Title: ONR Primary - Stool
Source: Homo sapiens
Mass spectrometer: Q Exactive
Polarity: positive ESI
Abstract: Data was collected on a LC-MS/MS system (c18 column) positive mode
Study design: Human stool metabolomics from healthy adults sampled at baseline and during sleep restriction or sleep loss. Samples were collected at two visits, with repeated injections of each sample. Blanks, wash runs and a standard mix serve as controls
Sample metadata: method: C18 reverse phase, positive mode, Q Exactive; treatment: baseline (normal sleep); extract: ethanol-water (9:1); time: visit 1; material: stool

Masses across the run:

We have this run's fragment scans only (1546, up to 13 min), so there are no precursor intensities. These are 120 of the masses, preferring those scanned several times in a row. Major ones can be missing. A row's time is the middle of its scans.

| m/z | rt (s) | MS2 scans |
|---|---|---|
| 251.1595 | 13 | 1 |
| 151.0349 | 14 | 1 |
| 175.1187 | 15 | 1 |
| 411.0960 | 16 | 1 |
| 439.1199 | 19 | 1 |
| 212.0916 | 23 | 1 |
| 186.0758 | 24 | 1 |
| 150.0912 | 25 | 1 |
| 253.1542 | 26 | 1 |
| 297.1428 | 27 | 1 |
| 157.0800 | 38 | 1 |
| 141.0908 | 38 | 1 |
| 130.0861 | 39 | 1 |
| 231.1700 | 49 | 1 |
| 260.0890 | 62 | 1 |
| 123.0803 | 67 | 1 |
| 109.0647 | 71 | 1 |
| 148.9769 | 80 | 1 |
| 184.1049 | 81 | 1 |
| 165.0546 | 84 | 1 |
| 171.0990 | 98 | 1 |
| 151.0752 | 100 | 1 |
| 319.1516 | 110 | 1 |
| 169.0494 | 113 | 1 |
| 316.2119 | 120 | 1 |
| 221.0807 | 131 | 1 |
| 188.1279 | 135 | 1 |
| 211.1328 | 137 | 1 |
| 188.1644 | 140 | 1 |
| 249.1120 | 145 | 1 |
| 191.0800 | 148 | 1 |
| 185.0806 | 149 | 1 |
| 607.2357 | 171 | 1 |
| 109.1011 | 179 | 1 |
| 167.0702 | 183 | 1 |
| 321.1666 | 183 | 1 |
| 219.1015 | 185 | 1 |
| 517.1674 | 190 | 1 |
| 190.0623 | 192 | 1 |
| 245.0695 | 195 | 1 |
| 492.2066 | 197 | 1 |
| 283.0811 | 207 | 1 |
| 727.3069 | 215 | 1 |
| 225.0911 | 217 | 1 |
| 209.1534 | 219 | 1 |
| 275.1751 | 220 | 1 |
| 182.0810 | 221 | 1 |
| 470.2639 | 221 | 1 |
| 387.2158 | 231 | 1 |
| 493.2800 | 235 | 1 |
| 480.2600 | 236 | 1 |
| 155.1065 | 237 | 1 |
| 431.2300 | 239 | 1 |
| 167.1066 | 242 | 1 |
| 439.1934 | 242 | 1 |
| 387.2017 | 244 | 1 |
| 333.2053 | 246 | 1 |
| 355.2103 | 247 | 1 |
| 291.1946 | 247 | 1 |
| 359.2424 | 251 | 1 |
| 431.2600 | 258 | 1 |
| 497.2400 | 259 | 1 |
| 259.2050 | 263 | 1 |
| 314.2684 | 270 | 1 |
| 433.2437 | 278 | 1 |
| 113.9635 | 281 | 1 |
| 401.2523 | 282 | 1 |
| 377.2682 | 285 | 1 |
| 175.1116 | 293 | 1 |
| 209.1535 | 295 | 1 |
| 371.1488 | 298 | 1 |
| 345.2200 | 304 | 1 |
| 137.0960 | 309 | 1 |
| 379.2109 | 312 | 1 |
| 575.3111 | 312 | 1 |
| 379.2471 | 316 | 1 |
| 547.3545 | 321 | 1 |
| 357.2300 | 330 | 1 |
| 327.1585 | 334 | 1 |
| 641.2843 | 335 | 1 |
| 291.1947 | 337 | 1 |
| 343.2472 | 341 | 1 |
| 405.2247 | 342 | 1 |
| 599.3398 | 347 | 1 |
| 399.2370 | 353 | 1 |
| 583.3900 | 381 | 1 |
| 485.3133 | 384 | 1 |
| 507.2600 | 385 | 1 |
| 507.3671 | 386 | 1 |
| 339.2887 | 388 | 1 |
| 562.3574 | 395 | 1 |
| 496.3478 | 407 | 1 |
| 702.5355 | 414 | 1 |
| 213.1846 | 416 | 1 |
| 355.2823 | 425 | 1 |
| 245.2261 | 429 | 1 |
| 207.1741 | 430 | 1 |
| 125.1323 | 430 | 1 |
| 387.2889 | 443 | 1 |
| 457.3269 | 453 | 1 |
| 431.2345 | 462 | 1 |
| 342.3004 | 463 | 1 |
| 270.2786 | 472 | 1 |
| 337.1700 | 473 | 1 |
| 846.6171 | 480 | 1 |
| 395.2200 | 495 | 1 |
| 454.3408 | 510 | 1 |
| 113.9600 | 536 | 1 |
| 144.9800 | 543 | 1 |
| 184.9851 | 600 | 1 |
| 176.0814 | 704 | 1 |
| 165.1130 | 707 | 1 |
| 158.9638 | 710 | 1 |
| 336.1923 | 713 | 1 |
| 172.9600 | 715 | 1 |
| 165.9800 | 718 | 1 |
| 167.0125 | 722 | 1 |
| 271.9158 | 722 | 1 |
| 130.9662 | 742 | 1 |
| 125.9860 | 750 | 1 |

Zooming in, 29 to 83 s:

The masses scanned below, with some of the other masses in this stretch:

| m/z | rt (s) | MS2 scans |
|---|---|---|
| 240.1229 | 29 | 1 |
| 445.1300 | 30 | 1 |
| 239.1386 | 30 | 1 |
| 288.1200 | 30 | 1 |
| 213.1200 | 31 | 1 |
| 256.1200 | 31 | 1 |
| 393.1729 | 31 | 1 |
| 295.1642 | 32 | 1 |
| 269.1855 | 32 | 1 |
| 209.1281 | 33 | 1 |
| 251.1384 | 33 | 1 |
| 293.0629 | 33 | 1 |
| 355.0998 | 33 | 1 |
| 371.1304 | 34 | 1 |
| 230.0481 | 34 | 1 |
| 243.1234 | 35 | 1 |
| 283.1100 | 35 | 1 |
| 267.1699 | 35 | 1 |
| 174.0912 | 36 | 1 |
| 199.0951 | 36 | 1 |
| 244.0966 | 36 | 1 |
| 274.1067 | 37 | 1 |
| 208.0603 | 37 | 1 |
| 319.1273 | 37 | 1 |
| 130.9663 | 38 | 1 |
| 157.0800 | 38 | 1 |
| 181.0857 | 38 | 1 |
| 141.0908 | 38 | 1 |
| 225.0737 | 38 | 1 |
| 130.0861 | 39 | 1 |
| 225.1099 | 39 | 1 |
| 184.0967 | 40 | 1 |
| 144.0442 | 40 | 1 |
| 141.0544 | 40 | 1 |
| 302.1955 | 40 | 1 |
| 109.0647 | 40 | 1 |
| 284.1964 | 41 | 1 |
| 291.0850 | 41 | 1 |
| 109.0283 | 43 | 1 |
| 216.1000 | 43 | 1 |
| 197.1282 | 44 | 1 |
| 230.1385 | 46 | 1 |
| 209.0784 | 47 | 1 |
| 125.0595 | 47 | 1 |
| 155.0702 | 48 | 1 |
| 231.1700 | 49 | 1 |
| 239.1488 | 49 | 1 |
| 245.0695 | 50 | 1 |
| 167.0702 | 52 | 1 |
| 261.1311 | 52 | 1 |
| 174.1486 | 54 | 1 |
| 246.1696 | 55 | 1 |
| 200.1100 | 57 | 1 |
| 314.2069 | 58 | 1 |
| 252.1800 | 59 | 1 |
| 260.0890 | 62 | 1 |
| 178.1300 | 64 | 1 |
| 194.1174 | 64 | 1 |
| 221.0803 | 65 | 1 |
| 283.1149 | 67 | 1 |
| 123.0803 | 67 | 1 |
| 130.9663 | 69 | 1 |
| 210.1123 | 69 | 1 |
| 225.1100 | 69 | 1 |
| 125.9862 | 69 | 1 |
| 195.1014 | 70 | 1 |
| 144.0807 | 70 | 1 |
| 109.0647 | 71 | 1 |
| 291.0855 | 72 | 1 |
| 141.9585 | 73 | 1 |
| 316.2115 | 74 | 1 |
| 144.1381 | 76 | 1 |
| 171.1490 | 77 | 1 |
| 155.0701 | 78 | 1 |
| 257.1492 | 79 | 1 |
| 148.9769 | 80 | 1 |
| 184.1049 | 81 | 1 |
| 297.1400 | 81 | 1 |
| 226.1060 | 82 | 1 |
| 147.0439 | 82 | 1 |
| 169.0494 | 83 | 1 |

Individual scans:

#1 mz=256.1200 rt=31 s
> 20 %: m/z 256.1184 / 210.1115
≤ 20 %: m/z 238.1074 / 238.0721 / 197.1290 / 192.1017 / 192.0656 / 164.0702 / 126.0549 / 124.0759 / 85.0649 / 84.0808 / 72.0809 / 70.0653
By mass alone: 124.0759 C7H10NO+, 85.0649 C5H9O+, 84.0808 C5H10N+, 72.0809 C4H10N+, 70.0653 C4H8N+.

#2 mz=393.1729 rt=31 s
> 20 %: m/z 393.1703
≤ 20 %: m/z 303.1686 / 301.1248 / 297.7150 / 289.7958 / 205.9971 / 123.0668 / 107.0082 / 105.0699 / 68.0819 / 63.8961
By mass alone: 123.0668 C5H7N4+, 105.0699 C8H9+.

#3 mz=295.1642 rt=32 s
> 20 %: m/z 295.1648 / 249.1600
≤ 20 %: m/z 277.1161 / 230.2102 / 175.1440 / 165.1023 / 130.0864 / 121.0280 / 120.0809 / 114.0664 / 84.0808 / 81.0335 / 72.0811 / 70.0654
Best ion formula, uncertain: C15H23N2O4+. Estimated probability 0.67.
Annotated peaks:
m/z 70.0654 C4H8N+
m/z 72.0811 C4H10N+
m/z 81.0335 C5H5O+
m/z 84.0808 C5H10N+
m/z 120.0809 C8H10N+ loss of C7H13NO4
m/z 121.0280 C7H5O2+ loss of C8H18N2O2
m/z 130.0864 C6H12NO2+ loss of C9H11NO2
m/z 165.1023 C9H13N2O+ loss of C6H10O3
m/z 175.1440 C8H19N2O2+ loss of C7H4O2
m/z 249.1600 C14H21N2O2+ loss of CH2O2
m/z 295.1648 precursor
Candidates for C15H22N2O4 [M+H]+, with the chance of each:
CC(C)C(NC(=O)C(O)C(N)Cc1ccccc1)C(=O)O: 29%
CCOc1ccc(NC(=O)CNC(C(=O)O)C(C)C)cc1: 4%
other: 67%

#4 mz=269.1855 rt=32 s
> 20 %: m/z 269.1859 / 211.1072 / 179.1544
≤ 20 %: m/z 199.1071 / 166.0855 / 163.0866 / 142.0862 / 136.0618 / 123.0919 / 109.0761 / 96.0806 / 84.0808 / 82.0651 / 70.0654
By mass alone: 142.0862 C7H12NO2+, 123.0919 C7H11N2+, 109.0761 C6H9N2+, 96.0806 C6H10N+, 84.0808 C5H10N+, 82.0651 C5H8N+, 70.0654 C4H8N+.

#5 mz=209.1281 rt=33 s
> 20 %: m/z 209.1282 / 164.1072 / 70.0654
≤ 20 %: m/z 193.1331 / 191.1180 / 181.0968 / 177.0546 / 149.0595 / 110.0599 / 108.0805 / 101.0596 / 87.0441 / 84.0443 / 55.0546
Composition C11H17N2O2+; not identified further. Estimated probability 0.95.
Annotated peaks:
m/z 55.0546 C4H7+ loss of C7H10N2O2
m/z 70.0654 C4H8N+ loss of C7H9NO2
m/z 84.0443 C4H6NO+ loss of C7H11NO
m/z 87.0441 C4H7O2+ loss of C7H10N2
m/z 101.0596 C5H9O2+ loss of C6H8N2
m/z 108.0805 C7H10N+ loss of C4H7NO2
m/z 110.0599 C6H8NO+ loss of C5H9NO
m/z 149.0595 C9H9O2+ loss of C2H8N2
m/z 164.1072 C10H14NO+ loss of CH3NO
m/z 181.0968 C9H13N2O2+ loss of C2H4
m/z 191.1180 C11H15N2O+ loss of H2O
m/z 209.1282 precursor

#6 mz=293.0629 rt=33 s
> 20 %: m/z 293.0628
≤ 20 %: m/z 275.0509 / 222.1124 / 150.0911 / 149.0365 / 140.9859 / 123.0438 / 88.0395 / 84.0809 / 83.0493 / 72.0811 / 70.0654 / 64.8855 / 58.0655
By mass alone: 123.0438 C7H7O2+, 88.0395 C3H6NO2+, 84.0809 C5H10N+, 83.0493 C5H7O+, 72.0811 C4H10N+, 70.0654 C4H8N+, 58.0655 C3H8N+.

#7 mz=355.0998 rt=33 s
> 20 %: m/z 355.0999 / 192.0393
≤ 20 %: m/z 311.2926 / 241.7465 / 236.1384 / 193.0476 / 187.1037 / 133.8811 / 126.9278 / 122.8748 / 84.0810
Losses from the precursor: C6H10O5 to 193.0476. By mass alone: 84.0810 C5H10N+.

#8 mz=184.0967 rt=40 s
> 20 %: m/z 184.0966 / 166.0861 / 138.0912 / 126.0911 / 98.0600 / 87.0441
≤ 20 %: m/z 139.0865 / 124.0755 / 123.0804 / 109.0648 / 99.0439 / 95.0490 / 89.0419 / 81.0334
Composition C9H14NO3+; not identified further. Estimated probability 1.00.
Annotated peaks:
m/z 81.0334 C5H5O+ loss of C4H9NO2
m/z 87.0441 C4H7O2+ loss of C5H7NO
m/z 95.0490 C6H7O+ loss of C3H7NO2
m/z 98.0600 C5H8NO+ loss of C4H6O2
m/z 99.0439 C5H7O2+ loss of C4H7NO
m/z 109.0648 C7H9O+ loss of C2H5NO2
m/z 123.0804 C8H11O+ loss of CH3NO2
m/z 124.0755 C7H10NO+ loss of C2H4O2
m/z 126.0911 C7H12NO+ loss of C2H2O2
m/z 138.0912 C8H12NO+ loss of CH2O2
m/z 166.0861 C9H12NO2+ loss of H2O
m/z 184.0966 precursor
Candidates, with the chance of each:
4-(4-oxopentanoylamino)butanoic acid, CC(=O)CCC(=O)NCCCC(=O)O as [M+H-H2O]+: 31%
4-(pent-4-ynoylamino)butanoic acid, C#CCCC(=O)NCCCC(=O)O as [M+H]+: 6%
other: 63%

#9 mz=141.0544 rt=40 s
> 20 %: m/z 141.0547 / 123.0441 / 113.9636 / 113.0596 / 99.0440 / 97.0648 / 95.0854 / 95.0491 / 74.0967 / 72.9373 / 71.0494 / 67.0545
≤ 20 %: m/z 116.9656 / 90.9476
Composition C7H9O3+; not identified further. Estimated probability 0.99.
Annotated peaks:
m/z 67.0545 C5H7+ loss of C2H2O3
m/z 71.0494 C4H7O+ loss of C3H2O2
m/z 95.0491 C6H7O+ loss of CH2O2
m/z 97.0648 C6H9O+ loss of CO2
m/z 99.0440 C5H7O2+ loss of C2H2O
m/z 113.0596 C6H9O2+ loss of CO
m/z 123.0441 C7H7O2+ loss of H2O
m/z 141.0547 precursor

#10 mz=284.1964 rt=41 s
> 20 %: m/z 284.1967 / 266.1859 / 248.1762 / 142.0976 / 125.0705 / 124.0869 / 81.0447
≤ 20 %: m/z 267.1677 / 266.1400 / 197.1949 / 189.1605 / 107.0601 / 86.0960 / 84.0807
Likely formula C14H25N3O3 ([M+H]+, ion C14H26N3O3+). Estimated probability 0.99.
Annotated peaks:
m/z 81.0447 C4H5N2+
m/z 107.0601 C6H7N2+ loss of C8H19NO3
m/z 124.0869 C6H10N3+ loss of C8H16O3
m/z 125.0705 C6H9N2O+ loss of C8H17NO2
m/z 142.0976 C6H12N3O+ loss of C8H14O2
m/z 248.1762 C14H22N3O+ loss of 2 H2O
m/z 266.1859 C14H24N3O2+ loss of H2O
m/z 284.1967 precursor
Candidates for C14H25N3O3 [M+H]+, with the chance of each:
CCCCCC(O)CC(=O)NC(CO)Cc1cnc[nH]1 (in silico): 7%
CCC(O)CCCCC(=O)NC(CO)Cc1cnc[nH]1 (in silico): 3%
O=C(CCCCCCCO)NC(CO)Cc1cnc[nH]1 (in silico): 3%
other: 87%

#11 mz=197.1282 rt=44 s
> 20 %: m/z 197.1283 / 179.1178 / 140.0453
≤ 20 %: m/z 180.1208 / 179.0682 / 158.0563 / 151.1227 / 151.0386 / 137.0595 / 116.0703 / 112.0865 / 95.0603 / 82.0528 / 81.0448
Composition C10H17N2O2+; not identified further. Estimated probability 0.90.
Annotated peaks:
m/z 95.0603 C5H7N2+ loss of C5H10O2
m/z 137.0595 C8H9O2+ loss of C2H8N2
m/z 151.1227 C9H15N2+ loss of CH2O2
m/z 179.1178 C10H15N2O+ loss of H2O
m/z 197.1283 precursor

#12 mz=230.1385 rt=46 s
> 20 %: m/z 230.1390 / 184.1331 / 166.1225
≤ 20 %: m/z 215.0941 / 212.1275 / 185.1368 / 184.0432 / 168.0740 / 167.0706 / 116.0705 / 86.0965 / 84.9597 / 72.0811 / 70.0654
Likely formula C11H19NO4 ([M+H]+, ion C11H20NO4+). Estimated probability 0.94.
Annotated peaks:
m/z 70.0654 C4H8N+ loss of C7H12O4
m/z 86.0965 C5H12N+ loss of C6H8O4
m/z 116.0705 C5H10NO2+ loss of C6H10O2
m/z 166.1225 C10H16NO+ loss of CH2O2 + H2O
m/z 167.0706 C9H11O3+
m/z 184.1331 C10H18NO2+ loss of CH2O2
m/z 230.1390 precursor
Candidates for C11H19NO4 [M+H]+, with the chance of each:
1-(5-carboxypentyl)pyrrolidine-2-carboxylic acid, O=C(O)CCCCCN1CCCC1C(=O)O: 24%
CC(C)CC(C(=O)O)N1CCCC1C(=O)O: 13%
O=C(O)CCCC(NC1CCCC1)C(=O)O: 5%
C=CCCCNC(CCCC(=O)O)C(=O)O (in silico): 3%
other: 55%

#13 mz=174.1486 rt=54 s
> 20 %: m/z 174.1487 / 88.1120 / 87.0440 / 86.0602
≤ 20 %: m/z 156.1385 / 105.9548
Likely formula C9H19NO2 ([M+H]+, ion C9H20NO2+). Estimated probability 0.99.
Annotated peaks:
m/z 86.0602 C4H8NO+ loss of C5H12O
m/z 87.0440 C4H7O2+ loss of C5H13N
m/z 88.1120 C5H14N+ loss of C4H6O2
m/z 156.1385 C9H18NO+ loss of H2O
m/z 174.1487 precursor
Candidates for C9H19NO2 [M+H]+, with the chance of each:
4-(pentylamino)butanoic acid, CCCCCNCCCC(=O)O: 31%
4-(3-methylbutylamino)butanoic acid, CC(C)CCNCCCC(=O)O: 5%
other: 64%

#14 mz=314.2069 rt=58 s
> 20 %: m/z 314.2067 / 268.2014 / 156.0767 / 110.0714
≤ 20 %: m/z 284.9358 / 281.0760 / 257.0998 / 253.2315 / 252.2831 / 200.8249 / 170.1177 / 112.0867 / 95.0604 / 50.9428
Composition C15H28N3O4+; not identified further. Estimated probability 0.99.
Annotated peaks:
m/z 95.0604 C5H7N2+
m/z 110.0714 C5H8N3+
m/z 112.0867 C5H10N3+
m/z 156.0767 C6H10N3O2+ loss of C9H18O2
m/z 170.1177 C9H16NO2+ loss of C6H12N2O2
m/z 268.2014 C14H26N3O2+ loss of CH2O2
m/z 314.2067 precursor

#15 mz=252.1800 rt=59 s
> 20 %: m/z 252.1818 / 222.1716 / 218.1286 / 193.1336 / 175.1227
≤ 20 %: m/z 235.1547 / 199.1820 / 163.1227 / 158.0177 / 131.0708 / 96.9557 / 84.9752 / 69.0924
By mass alone: 163.1227 C10H15N2+.

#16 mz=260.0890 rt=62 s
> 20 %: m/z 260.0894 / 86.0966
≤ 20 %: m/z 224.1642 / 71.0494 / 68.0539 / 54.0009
Best ion formula, uncertain: C12H15NNaO4+. Estimated probability 0.55.
Annotated peaks:
m/z 71.0494 C4H7O+ loss of C8H8NNaO3
m/z 86.0966 C5H12N+ loss of C7H3NaO4
m/z 260.0894 precursor

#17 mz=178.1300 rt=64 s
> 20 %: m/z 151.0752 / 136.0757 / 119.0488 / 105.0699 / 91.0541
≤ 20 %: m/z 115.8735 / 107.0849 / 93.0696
Unassigned.

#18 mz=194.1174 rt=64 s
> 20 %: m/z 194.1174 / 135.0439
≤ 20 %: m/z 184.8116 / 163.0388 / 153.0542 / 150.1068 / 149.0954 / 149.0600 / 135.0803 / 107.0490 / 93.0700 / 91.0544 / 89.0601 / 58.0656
Likely formula C11H16NO2 ([M]+, ion C11H16NO2+). Estimated probability 0.86.
Annotated peaks:
m/z 58.0656 C3H8N+ loss of C8H8O2
m/z 107.0490 C7H7O+ loss of C4H9NO
m/z 135.0439 C8H7O2+ loss of C3H9N
m/z 135.0803 C9H11O+ loss of C2H5NO
m/z 194.1174 precursor
Candidates for C11H16NO2 [M]+, with the chance of each:
(4-carboxyphenyl)methyl-trimethylazanium, C[N+](C)(C)Cc1ccc(C(=O)O)cc1: 52%
(3-carboxyphenyl)methyl-trimethylazanium, C[N+](C)(C)Cc1cccc(C(=O)O)c1: 6%
other: 42%

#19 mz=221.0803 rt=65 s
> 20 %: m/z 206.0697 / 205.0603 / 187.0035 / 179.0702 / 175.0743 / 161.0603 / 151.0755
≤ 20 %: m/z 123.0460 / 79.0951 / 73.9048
Composition C12H13O4+; not identified further. Estimated probability 0.97.
Annotated peaks:
m/z 151.0755 C9H11O2+ loss of C3H2O2
m/z 161.0603 C10H9O2+ loss of C2H4O2
m/z 175.0743 C11H11O2+ loss of CH2O2
m/z 179.0702 C10H11O3+ loss of C2H2O

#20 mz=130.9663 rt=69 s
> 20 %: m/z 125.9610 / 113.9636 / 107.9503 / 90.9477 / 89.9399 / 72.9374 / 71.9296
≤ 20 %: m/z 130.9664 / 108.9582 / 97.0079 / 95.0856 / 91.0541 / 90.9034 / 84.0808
Reads as inorganic or metal-containing ion. Estimated probability 0.80.

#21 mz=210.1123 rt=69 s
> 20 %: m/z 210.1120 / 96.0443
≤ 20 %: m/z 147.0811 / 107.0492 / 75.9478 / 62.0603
Likely formula C11H15NO3 ([M+H]+, ion C11H16NO3+). Estimated probability 0.90.
Annotated peaks:
m/z 62.0603 C2H8NO+ loss of C9H8O2
m/z 96.0443 C5H6NO+ loss of C6H10O2
m/z 107.0492 C7H7O+ loss of C4H9NO2
m/z 147.0811 C10H11O+ loss of CH5NO2
m/z 210.1120 precursor

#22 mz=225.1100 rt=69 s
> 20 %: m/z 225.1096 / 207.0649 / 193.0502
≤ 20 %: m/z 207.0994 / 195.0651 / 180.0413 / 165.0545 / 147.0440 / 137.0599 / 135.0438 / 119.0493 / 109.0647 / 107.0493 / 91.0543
Losses from the precursor: H2O to 207.0994.

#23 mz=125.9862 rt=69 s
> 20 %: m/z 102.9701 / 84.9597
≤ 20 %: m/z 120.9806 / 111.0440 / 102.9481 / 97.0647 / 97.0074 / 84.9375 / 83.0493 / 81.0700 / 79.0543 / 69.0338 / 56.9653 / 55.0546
Reads as inorganic or metal-containing ion. A better scan would help confirm this. Estimated probability 0.78.

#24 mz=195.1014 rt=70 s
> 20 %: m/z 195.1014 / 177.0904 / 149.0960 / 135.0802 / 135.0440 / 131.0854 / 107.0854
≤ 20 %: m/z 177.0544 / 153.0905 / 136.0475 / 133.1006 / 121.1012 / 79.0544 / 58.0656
Likely formula C11H14O3 ([M+H]+, ion C11H15O3+). Estimated probability 0.89.
Annotated peaks:
m/z 79.0544 C6H7+ loss of C5H8O3
m/z 107.0854 C8H11+ loss of C3H4O3
m/z 121.1012 C9H13+ loss of C2H2O3
m/z 131.0854 C10H11+ loss of CH2O2 + H2O
m/z 133.1006 C10H13+ loss of CH2O3
m/z 135.0440 C8H7O2+ loss of C3H8O
m/z 135.0802 C9H11O+ loss of C2H4O2
m/z 149.0960 C10H13O+ loss of CH2O2
m/z 153.0905 C9H13O2+ loss of C2H2O
m/z 177.0904 C11H13O2+ loss of H2O
m/z 195.1014 precursor
Candidates for C11H14O3 [M+H]+, with the chance of each:
Galiellalactone, CC1C=C2C(=O)OC3CCC(C1)C23O: 19%
Dehydrololiolide, (R)-, CC1(C)CC(=O)CC2(C)OC(=O)C=C12: 6%
4a,5-dimethyl-4,5,6,7-tetrahydroisochromene-1,3-dione, CC1CCC=C2C(=O)OC(=O)CC21C: 4%
8-methyl-2-oxatricyclo[6.3.0.01,5]undecane-3,9-dione, CC12CCC3CC(=O)OC31CCC2=O: 3%
other: 68%

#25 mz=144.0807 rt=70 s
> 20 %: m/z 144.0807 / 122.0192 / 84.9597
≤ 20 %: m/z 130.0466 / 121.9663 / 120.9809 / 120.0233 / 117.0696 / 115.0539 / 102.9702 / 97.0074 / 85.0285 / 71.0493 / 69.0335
Best ion formula, uncertain: C10H10N+. This spectrum alone may not be enough to confirm it.

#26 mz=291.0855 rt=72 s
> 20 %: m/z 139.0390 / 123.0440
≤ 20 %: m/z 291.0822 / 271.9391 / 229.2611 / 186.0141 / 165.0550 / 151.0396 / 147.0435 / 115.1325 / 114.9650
[M+H]+ of C15H14O6, probably epicatechin, Oc1cc(O)c2c(c1)OC(c1ccc(O)c(O)c1)C(O)C2. Estimated probability 0.82.
Annotated peaks:
m/z 123.0440 C7H7O2+ loss of C8H8O4
m/z 139.0390 C7H7O3+ loss of C8H8O3
m/z 147.0435 C9H7O2+ loss of C6H8O4
m/z 151.0396 C8H7O3+ loss of C7H8O3
m/z 165.0550 C9H9O3+ loss of C6H6O3
Candidates for C15H14O6 [M+H]+, with the chance of each:
epicatechin, Oc1cc(O)c2c(c1)OC(c1ccc(O)c(O)c1)C(O)C2: 82%
other: 18%

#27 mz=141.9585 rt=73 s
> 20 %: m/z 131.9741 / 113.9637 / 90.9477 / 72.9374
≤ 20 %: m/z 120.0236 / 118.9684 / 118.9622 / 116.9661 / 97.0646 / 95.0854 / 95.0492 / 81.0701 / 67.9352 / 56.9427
Reads as inorganic or metal-containing ion. Estimated probability 0.80.

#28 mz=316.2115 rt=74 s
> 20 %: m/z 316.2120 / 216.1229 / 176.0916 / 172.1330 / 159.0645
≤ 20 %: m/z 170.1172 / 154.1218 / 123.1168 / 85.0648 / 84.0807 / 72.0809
[M+H]+ of C16H29NO5; best candidate, uncertain: COC(=O)CCC(=O)OCCN1C(C)(C)CC(O)CC1(C)C. Estimated probability 0.62.
Annotated peaks:
m/z 72.0809 C4H10N+
m/z 84.0807 C5H10N+
m/z 85.0648 C5H9O+
m/z 123.1168 C9H15+ loss of C7H15NO5
m/z 154.1218 C9H16NO+ loss of C7H14O4
m/z 159.0645 C7H11O4+ loss of C9H19NO
m/z 170.1172 C9H16NO2+ loss of C7H14O3
m/z 172.1330 C9H18NO2+ loss of C7H12O3
m/z 176.0916 C7H14NO4+ loss of C9H16O
m/z 216.1229 C10H18NO4+ loss of C6H12O
m/z 316.2120 precursor
Candidates for C16H29NO5 [M+H]+, with the chance of each:
COC(=O)CCC(=O)OCCN1C(C)(C)CC(O)CC1(C)C: 62%
C=C(CC(=O)OC)OOCCN1C(C)(C)CC(O)CC1(C)C: 6%
COC(=O)CCC(=O)OCCN1C(C)(C)CCC(O)C1(C)C: 3%
other: 29%

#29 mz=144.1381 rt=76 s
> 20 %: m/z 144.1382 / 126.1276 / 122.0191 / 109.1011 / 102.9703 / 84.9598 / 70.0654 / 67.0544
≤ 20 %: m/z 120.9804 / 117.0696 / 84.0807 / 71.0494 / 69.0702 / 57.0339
Likely formula C8H17NO ([M+H]+, ion C8H18NO+).

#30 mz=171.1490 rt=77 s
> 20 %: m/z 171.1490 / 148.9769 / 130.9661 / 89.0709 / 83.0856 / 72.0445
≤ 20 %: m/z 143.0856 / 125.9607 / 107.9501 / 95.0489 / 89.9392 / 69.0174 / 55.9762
[M+H]+ of C9H18N2O; best candidate, uncertain: 3-Cyclohexyl-1,1-dimethylurea, CN(C)C(=O)NC1CCCCC1. Estimated probability 0.59.
Annotated peaks:
m/z 72.0445 C3H6NO+ loss of C6H13N
m/z 83.0856 C6H11+ loss of C3H8N2O
m/z 89.0709 C3H9N2O+ loss of C6H10
m/z 171.1490 precursor
Candidates for C9H18N2O [M+H]+, with the chance of each:
3-Cyclohexyl-1,1-dimethylurea, CN(C)C(=O)NC1CCCCC1: 59%
other: 41%

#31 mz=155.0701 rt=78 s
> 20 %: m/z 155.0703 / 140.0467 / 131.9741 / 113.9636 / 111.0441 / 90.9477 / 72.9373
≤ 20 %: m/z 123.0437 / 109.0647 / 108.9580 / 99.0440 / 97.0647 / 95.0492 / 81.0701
Likely formula C8H10O3 ([M+H]+, ion C8H11O3+). Much of the strong signal is not assigned to this ion.

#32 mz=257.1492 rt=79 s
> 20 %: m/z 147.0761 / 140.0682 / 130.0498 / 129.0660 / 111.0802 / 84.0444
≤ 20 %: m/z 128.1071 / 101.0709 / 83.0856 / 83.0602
Likely formula C12H20N2O4 ([M+H]+, ion C12H21N2O4+). Estimated probability 0.73.
Annotated peaks:
m/z 83.0602 C4H7N2+ loss of C8H14O4
m/z 83.0856 C6H11+ loss of C6H10N2O4
m/z 84.0444 C4H6NO+ loss of C8H15NO3
m/z 101.0709 C4H9N2O+ loss of C8H12O3
m/z 111.0802 C7H11O+ loss of C5H10N2O3
m/z 128.1071 C7H14NO+ loss of C5H7NO3
m/z 129.0660 C5H9N2O2+ loss of C7H12O2
m/z 130.0498 C5H8NO3+ loss of C7H13NO
m/z 147.0761 C5H11N2O3+ loss of C7H10O
Candidates for C12H20N2O4 [M+H]+, with the chance of each:
N(2)-[(2E)-3-methylhex-2-enoyl]-glutamine, CCCC(C)=CC(=O)NC(CCC(N)=O)C(=O)O: 17%
5-amino-2-(hept-2-enoylamino)-5-oxopentanoic acid, CCCCC=CC(=O)NC(CCC(N)=O)C(=O)O (in silico): 6%
other: 77%

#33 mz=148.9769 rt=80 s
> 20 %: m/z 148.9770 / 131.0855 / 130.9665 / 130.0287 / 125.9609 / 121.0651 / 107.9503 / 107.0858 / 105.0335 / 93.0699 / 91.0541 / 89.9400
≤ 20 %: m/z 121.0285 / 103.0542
Reads as iron adduct ion (FeC2H7NO3+). Estimated probability 0.97.

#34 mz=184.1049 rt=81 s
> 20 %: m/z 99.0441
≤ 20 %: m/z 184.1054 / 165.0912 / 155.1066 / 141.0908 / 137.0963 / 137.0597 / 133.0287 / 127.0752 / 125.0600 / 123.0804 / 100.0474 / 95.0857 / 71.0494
Composition C10H15O3+; not identified further. The selected precursor is its M+1 isotope peak. Estimated probability 0.94.

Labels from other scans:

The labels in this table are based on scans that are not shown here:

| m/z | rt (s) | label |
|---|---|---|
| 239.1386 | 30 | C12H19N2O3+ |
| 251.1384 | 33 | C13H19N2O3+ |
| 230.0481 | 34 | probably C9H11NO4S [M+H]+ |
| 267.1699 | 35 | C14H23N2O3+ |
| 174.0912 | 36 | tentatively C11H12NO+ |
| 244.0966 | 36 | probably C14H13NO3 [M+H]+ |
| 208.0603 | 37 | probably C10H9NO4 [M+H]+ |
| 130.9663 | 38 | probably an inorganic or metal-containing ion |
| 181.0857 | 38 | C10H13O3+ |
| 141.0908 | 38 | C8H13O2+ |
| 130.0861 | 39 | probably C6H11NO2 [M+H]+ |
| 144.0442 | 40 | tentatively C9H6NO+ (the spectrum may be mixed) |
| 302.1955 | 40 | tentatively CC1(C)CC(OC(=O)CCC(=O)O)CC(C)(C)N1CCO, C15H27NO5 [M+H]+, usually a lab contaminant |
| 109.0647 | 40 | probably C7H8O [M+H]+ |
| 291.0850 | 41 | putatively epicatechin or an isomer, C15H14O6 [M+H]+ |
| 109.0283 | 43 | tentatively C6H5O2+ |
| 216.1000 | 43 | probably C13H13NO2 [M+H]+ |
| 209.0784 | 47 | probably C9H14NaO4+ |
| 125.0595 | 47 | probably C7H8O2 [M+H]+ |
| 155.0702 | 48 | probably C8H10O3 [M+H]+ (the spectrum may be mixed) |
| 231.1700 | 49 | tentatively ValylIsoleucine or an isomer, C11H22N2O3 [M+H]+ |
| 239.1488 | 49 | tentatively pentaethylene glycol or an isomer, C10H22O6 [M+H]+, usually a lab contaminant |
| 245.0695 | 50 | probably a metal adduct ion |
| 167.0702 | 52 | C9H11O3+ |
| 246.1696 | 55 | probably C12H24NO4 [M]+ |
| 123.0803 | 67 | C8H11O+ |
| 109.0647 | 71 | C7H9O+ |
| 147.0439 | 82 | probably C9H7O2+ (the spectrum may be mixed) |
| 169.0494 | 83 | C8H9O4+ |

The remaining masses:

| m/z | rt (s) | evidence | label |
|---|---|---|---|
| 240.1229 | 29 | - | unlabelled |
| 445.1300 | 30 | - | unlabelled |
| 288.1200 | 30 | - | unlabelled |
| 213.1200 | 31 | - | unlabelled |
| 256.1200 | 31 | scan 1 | unlabelled |
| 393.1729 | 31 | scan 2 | unlabelled |
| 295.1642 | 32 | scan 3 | tentatively C15H23N2O4+ |
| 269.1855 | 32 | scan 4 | unlabelled |
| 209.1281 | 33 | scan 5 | C11H17N2O2+ |
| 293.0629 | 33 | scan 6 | unlabelled |
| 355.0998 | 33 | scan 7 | unlabelled |
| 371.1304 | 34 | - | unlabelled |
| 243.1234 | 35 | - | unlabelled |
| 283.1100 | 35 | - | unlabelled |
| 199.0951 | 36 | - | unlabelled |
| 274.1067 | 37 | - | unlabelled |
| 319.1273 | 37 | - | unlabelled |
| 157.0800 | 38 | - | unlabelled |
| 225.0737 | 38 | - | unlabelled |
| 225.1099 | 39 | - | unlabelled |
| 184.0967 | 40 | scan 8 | C9H14NO3+ |
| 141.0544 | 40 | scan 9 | C7H9O3+ |
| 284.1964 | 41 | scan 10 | probably C14H25N3O3 [M+H]+ |
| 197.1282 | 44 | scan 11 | C10H17N2O2+ |
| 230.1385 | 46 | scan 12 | probably C11H19NO4 [M+H]+ |
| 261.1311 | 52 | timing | probably [M+Na]+ of the molecule that gives 239.1488 (tentatively pentaethylene glycol or an isomer), usually a lab contaminant |
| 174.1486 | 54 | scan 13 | probably C9H19NO2 [M+H]+ |
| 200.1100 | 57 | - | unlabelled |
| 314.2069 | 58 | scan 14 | C15H28N3O4+ |
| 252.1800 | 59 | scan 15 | unlabelled |
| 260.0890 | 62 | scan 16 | tentatively C12H15NNaO4+ |
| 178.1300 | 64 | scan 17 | unlabelled |
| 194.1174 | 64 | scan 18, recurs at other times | probably C11H16NO2 [M]+ (perhaps background, or a peak's tail) |
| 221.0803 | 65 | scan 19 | C12H13O4+ |
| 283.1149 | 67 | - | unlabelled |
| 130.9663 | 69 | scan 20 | probably an inorganic or metal-containing ion |
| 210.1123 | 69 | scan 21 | probably C11H15NO3 [M+H]+ |
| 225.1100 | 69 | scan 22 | unlabelled |
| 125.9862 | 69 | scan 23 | probably an inorganic or metal-containing ion |
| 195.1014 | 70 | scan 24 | probably C11H14O3 [M+H]+ |
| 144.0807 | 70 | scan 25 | tentatively C10H10N+ |
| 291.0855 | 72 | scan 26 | likely epicatechin, C15H14O6 [M+H]+ |
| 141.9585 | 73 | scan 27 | probably an inorganic or metal-containing ion |
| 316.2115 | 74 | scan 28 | tentatively COC(=O)CCC(=O)OCCN1C(C)(C)CC(O)CC1(C)C, C16H29NO5 [M+H]+, usually a lab contaminant |
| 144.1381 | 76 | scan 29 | probably C8H17NO [M+H]+ |
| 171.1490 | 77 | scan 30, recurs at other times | tentatively 3-Cyclohexyl-1,1-dimethylurea, C9H18N2O [M+H]+ (perhaps background, or a peak's tail) |
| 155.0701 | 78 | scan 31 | probably C8H10O3 [M+H]+ (the spectrum may be mixed) |
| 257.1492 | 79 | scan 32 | probably C12H20N2O4 [M+H]+ |
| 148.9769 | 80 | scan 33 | probably an iron adduct ion |
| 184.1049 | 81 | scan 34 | perhaps an isotope peak of C10H15O3+ |
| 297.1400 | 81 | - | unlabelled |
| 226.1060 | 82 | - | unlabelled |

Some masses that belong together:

- At 49 s, 2 masses probably come from one molecule, tentatively pentaethylene glycol or an isomer (C10H22O6), usually a lab contaminant: 239.1488 [M+H]+ and 261.1311 [M+Na]+.